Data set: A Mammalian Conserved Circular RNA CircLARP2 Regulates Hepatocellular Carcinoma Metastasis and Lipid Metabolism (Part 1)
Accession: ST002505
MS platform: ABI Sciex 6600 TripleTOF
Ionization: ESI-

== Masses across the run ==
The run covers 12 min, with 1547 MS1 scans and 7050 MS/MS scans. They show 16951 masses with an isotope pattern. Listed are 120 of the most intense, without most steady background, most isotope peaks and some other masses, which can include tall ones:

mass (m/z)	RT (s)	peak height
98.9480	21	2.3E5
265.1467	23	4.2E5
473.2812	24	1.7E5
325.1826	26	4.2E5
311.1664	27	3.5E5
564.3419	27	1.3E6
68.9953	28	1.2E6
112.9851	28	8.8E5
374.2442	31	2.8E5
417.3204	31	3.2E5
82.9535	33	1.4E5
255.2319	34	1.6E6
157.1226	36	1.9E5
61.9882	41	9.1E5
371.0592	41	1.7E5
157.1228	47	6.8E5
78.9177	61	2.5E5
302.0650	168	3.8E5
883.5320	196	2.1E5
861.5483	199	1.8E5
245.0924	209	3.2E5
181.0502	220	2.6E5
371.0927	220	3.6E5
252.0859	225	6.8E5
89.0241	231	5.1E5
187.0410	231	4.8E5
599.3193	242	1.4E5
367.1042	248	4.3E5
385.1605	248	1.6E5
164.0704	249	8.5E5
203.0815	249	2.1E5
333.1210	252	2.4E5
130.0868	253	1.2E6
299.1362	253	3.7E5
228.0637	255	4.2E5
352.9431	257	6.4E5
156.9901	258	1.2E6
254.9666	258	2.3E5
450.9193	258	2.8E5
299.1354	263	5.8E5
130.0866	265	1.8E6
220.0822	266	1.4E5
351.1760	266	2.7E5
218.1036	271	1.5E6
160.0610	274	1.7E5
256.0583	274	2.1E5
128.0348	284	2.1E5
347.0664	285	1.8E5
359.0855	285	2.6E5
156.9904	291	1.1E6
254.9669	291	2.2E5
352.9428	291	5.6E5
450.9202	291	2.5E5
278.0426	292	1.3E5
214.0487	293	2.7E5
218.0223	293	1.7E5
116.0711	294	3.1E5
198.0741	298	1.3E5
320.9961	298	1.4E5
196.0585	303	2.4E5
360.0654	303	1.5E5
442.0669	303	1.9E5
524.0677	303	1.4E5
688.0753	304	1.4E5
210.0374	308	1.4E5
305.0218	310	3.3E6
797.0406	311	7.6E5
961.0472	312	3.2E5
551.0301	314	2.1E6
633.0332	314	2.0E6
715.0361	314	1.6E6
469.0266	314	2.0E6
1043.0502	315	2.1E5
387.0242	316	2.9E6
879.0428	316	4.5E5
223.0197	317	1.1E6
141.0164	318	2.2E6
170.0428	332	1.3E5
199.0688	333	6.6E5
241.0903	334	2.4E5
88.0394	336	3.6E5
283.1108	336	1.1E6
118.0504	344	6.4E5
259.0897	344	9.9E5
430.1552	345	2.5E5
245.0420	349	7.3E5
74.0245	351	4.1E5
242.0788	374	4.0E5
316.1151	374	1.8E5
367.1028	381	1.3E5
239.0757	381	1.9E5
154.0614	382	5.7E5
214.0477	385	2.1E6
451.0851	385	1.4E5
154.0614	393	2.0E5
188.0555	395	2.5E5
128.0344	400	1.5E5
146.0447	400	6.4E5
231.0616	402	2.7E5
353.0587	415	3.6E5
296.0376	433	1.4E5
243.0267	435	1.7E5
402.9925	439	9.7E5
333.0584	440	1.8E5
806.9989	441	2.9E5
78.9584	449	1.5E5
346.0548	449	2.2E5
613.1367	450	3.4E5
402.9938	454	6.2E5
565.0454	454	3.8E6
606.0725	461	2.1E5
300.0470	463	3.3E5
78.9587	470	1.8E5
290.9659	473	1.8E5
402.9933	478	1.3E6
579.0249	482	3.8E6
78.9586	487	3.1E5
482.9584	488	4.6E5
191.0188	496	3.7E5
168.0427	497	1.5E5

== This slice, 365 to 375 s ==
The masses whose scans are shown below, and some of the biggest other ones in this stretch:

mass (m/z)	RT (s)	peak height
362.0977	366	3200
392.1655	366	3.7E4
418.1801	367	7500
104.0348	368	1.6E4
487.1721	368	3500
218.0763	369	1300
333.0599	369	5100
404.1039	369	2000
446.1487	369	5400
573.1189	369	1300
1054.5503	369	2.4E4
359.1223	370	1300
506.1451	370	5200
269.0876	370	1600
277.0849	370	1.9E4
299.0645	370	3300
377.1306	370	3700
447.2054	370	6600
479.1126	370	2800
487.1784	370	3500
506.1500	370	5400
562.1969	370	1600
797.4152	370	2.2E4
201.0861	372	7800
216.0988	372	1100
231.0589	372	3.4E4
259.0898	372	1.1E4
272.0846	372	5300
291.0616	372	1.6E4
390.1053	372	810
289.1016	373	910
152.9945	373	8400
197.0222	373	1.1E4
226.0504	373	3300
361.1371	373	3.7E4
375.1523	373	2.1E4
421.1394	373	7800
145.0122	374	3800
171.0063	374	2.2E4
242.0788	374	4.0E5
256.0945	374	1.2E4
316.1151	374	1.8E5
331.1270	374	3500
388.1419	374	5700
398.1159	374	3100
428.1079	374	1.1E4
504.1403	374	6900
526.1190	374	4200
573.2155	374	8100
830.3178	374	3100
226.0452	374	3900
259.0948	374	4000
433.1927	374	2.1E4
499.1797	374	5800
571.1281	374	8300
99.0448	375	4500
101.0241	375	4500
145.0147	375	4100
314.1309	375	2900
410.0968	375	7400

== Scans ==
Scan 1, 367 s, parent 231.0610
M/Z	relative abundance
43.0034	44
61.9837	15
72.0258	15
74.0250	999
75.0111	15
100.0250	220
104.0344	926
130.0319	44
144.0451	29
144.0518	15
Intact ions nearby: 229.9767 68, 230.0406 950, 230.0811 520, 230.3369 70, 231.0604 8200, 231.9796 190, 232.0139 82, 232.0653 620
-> Small ions: 104.0344 C3H6NO3-, 74.0250 C2H4NO2-. Often a marker: 74.0250 (glycinate); isomers are possible. Ranked ion formulas (unconfirmed): C8H11N2O6-, score 0.41. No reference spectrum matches.

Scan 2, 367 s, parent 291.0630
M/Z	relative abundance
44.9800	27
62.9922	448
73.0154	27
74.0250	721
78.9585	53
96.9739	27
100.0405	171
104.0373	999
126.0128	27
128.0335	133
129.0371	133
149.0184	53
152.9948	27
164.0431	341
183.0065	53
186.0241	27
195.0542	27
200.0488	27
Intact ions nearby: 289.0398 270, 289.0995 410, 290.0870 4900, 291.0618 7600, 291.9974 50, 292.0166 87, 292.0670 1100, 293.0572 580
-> Small ions: 100.0405 C4H6NO2-, 74.0250 C2H4NO2-. Often a marker: 74.0250 (glycinate); isomers are possible. No formula scored well. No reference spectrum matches.

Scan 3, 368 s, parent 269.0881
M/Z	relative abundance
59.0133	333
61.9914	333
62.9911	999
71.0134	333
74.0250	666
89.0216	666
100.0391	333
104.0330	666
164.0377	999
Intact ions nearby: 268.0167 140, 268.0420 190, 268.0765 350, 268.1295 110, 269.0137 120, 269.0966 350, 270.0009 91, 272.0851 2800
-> Composition C9H17O9-; not identified further. This scan alone may not settle the call. Much of the strong signal is not assigned to this ion.

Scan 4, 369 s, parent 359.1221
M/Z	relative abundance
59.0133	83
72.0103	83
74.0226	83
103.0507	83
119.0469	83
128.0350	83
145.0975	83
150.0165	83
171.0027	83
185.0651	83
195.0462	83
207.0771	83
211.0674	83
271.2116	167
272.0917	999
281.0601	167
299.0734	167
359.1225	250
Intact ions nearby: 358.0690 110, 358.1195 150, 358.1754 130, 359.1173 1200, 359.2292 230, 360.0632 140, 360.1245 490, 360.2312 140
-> Small ions: 145.0975 C6H13N2O2-, 128.0350 C5H6NO3-, 72.0103 C2H2NO2-, 59.0133 C2H3O2-. No formula scored well. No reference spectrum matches.

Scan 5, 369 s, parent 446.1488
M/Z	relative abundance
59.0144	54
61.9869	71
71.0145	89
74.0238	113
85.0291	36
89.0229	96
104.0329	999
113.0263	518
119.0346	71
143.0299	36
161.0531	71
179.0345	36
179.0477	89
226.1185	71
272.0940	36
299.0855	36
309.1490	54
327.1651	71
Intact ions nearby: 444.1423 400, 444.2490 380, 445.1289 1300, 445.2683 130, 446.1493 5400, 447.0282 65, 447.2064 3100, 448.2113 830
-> Small ions: 74.0238 C2H4NO2-, 71.0145 C3H3O2-, 59.0144 C2H3O2-. No formula scored well. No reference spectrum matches.

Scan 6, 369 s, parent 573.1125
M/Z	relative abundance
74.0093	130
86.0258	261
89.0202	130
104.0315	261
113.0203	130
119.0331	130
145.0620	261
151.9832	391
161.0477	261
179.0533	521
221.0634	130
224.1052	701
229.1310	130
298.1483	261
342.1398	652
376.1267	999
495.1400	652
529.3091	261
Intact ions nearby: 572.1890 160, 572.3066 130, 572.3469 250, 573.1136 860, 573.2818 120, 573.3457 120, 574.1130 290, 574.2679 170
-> Ion formula probably C19H23N7O12P-. The selected precursor is its M+1 isotope peak.

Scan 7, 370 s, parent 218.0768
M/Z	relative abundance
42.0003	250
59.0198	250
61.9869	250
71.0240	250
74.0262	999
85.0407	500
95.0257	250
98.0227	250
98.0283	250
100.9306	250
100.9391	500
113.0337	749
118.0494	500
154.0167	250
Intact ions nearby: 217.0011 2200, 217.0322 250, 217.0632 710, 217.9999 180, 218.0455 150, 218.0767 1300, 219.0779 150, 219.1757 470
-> Ion formula probably C7H12N3O5-. This scan alone may not settle the call.

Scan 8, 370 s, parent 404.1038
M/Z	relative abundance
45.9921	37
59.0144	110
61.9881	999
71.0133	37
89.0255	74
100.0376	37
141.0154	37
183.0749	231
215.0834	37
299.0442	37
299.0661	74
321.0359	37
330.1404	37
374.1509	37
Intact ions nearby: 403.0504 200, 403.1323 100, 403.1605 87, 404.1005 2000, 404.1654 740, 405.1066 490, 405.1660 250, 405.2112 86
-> Ion formula probably C12H22NO14-.
Peaks: 89.0255 = C3H5O3-; 59.0144 = C2H3O2-

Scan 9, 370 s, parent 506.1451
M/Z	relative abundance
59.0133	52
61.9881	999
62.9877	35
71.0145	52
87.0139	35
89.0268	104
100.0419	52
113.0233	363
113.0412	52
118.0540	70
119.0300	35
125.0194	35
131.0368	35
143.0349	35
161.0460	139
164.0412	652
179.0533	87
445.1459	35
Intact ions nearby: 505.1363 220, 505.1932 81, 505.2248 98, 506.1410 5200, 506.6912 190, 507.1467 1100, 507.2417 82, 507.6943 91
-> Small ions: 71.0145 C3H3O2-, 59.0133 C2H3O2-. No formula scored well. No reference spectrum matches.

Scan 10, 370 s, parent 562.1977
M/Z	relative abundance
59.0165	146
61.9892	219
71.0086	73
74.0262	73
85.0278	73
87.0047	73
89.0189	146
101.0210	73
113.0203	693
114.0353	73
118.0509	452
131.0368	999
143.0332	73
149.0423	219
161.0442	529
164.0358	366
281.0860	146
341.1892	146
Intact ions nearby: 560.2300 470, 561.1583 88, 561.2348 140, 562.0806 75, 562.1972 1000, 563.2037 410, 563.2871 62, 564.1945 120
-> Small ions: 118.0509 C4H8NO3-, 74.0262 C2H4NO2-. No formula scored well. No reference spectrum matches.

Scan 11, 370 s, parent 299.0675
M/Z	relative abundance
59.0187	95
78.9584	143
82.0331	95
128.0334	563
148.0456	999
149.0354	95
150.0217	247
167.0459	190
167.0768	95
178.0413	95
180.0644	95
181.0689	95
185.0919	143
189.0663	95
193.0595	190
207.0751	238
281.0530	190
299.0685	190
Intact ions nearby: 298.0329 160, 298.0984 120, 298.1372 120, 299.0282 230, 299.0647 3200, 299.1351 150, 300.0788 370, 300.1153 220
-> Composition C10H16N2NaO5S-; not identified further. This ion alone may not settle the call.
Peaks: 299.0685 = C10H16N2NaO5S- (precursor); 207.0751 = C8H12N2NaO3-; 193.0595 = C7H10N2NaO3-; 180.0644 = C7H11NNaO3-; 167.0459 = C7H7N2O3-; 150.0217 = C4H8NO3S-; 149.0354 = C7H5N2O2-; 128.0334 = C3H7NNaO3-

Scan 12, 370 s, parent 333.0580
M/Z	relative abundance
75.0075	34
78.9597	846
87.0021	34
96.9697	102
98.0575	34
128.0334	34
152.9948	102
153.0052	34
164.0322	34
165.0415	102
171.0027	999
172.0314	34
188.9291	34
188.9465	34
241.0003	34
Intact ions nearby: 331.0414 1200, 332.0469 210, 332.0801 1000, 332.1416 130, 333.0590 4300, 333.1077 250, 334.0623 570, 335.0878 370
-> Ion C9H18O11P-, likely [M-H]- of C9H19O11P; structure open.
Peaks: 165.0415 = C5H9O6-; 152.9948 = C3H6O5P-; 96.9697 = H2O4P-; 78.9597 = O3P-
Possible structures for C9H19O11P [M-H]- (probability): Glycerylphosphoinositol, O=P(O)(OCC(O)CO)OC1C(O)C(O)C(O)C(O)C1O 10%; O=P(O)(OCC(O)CO)OC1OC(CO)C(O)C(O)C1O 3%; something else 87%

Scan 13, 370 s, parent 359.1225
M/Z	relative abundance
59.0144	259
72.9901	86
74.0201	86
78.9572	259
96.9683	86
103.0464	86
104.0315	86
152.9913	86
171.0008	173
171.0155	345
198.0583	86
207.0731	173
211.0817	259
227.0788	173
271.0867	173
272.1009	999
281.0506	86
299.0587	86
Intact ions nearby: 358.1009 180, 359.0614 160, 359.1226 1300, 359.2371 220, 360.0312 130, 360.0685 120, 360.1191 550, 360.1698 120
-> Ion formula probably C12H23O12-. This scan alone may not settle the call.

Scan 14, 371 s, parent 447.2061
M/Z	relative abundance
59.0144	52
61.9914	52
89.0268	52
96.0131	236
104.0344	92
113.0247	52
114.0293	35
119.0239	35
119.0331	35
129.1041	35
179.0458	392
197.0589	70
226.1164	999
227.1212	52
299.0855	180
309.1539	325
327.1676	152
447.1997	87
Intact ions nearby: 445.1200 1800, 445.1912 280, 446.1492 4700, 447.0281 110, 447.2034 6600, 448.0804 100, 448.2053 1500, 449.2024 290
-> Small ions: 113.0247 C5H5O3-, 104.0344 C3H6NO3-, 59.0144 C2H3O2-. Ranked ion formulas (unconfirmed): C22H31N4O4S-, score 0.27. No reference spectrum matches.

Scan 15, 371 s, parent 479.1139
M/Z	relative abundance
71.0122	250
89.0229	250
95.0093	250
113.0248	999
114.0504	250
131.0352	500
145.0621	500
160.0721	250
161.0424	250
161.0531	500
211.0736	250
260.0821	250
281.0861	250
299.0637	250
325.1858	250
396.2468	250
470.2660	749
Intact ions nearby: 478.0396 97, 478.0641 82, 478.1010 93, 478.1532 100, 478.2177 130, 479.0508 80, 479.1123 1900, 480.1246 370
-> Small ions: 113.0248 C5H5O3-, 89.0229 C3H5O3-. Often a marker: 113.0248 (hexuronic acid or hexose fragment), 89.0229 (lactate); isomers are possible. No formula scored well. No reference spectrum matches.

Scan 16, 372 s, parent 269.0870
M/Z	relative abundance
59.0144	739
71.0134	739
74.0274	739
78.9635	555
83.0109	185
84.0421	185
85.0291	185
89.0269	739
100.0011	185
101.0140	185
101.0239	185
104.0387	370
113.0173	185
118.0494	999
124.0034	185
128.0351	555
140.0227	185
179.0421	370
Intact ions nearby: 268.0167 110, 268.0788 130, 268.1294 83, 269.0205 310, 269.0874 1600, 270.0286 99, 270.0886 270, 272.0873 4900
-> Composition C9H17O9-; not identified further. This scan alone may not settle the call. Much of the strong signal is not assigned to this ion.

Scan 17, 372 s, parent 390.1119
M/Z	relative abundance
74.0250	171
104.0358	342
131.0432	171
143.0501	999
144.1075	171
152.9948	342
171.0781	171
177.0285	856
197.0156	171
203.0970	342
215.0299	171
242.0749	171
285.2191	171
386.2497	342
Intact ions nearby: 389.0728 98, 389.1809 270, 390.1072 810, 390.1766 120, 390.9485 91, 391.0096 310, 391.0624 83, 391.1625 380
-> Ion formula probably C14H20N3O10-. This ion alone may not settle the call.
Peaks: 215.0299 = C7H7N2O6-; 171.0781 = C7H11N2O3-; 143.0501 = C10H7O-; 104.0358 = C3H6NO3-; 74.0250 = C2H4NO2-

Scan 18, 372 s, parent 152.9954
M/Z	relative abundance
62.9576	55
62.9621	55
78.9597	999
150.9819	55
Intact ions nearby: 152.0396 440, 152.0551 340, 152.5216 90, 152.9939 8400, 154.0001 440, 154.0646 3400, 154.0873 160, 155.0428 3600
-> Ion formula probably C3H6O5P-. This scan alone may not settle the call.
Peaks: 78.9597 = O3P-

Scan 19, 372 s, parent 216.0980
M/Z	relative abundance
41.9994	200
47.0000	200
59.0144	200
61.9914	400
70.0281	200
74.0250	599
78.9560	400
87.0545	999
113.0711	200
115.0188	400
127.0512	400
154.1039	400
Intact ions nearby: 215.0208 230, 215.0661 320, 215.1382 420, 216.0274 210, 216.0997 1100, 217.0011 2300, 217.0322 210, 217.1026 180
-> Composition C8H14N3O4-; not identified further. This scan alone may not settle the call.

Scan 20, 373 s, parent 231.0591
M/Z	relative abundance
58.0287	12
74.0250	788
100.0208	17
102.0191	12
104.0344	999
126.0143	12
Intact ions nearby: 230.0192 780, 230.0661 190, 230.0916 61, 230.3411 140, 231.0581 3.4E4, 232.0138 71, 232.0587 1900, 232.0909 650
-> Small ions: 104.0344 C3H6NO3-, 74.0250 C2H4NO2-. Often a marker: 74.0250 (glycinate); isomers are possible. No formula scored well. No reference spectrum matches.

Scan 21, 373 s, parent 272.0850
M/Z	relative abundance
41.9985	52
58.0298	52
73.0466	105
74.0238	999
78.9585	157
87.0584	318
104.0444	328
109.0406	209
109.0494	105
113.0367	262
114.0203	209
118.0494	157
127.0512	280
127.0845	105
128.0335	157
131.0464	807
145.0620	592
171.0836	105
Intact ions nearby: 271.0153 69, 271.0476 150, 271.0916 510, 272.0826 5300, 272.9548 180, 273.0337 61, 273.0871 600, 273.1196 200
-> Small ions: 114.0203 C4H4NO3-, 109.0494 C3H9O4-, 74.0238 C2H4NO2-, 58.0298 C2H4NO-. Often a marker: 74.0238 (glycinate); isomers are possible. No formula scored well. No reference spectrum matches.

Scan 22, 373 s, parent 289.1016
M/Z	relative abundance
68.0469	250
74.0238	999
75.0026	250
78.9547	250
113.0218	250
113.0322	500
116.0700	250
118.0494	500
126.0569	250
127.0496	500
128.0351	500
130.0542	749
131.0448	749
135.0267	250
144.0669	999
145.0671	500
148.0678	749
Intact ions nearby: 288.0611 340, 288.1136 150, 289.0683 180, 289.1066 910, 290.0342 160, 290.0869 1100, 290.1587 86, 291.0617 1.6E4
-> Losses from the precursor: C6H10O5 to 127.0496. Small ions: 144.0669 C6H10NO3-, 128.0351 C5H6NO3-, 126.0569 C6H8NO2-, 74.0238 C2H4NO2-. Often a marker: 74.0238 (glycinate); isomers are possible. No formula scored well. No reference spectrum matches.

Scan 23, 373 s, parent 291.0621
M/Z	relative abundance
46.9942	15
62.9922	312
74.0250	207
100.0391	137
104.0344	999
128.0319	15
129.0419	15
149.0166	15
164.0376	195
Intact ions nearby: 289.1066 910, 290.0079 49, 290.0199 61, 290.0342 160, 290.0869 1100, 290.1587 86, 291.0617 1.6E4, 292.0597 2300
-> Small ions: 104.0344 C3H6NO3-, 74.0250 C2H4NO2-. Often a marker: 74.0250 (glycinate); isomers are possible. No formula scored well. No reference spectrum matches.

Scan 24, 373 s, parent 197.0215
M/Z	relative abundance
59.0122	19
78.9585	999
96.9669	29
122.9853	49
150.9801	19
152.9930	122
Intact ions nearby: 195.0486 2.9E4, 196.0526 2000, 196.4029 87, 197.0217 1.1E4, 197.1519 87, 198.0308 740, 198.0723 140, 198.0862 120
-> Ion formula probably C5H10O6P-.
Peaks: 122.9853 = C2H4O4P-; 78.9585 = O3P-

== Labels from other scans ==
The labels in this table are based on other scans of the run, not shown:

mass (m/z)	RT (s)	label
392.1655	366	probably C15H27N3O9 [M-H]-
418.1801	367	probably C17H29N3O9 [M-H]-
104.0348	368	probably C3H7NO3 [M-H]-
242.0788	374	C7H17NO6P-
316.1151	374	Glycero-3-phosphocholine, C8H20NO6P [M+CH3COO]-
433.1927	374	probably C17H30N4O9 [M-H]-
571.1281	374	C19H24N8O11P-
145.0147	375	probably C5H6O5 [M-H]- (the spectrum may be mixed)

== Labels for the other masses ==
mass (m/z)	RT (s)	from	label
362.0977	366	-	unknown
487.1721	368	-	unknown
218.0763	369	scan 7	tentatively C7H12N3O5-
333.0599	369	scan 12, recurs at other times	probably C9H19O11P [M-H]- (perhaps background, or a peak's tail)
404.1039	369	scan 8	tentatively C12H22NO14-
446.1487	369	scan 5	unknown
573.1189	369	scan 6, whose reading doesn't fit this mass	unknown
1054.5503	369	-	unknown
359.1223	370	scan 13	tentatively C12H23O12-
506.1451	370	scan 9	unknown
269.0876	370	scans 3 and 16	probably C9H17O9- (the spectrum may be mixed)
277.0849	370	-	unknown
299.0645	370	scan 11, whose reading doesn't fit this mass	unknown
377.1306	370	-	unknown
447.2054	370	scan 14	unknown
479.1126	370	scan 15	unknown
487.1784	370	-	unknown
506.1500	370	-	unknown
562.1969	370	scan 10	unknown
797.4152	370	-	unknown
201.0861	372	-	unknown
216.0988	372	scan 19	probably C8H14N3O4-
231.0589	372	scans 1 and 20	unknown
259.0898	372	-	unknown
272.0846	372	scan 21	unknown
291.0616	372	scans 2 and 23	unknown
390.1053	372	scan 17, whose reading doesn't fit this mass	unknown
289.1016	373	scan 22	unknown
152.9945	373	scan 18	tentatively C3H6O5P-
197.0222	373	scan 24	tentatively C5H10O6P-
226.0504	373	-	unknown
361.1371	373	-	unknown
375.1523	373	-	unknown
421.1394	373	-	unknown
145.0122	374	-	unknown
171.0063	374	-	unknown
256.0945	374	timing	probably [M-H]- of the molecule that gives 316.1151 (Glycero-3-phosphocholine)
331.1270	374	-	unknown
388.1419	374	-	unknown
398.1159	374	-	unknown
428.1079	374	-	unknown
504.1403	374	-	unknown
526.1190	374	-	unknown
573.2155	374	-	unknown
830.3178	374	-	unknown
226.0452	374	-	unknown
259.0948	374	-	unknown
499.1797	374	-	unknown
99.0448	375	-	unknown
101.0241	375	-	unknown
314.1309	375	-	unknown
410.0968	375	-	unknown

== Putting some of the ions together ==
- At 374 s, 2 masses probably come from one molecule, Glycero-3-phosphocholine (C8H20NO6P): 316.1151 [M+CH3COO]- and 256.0945 [M-H]-.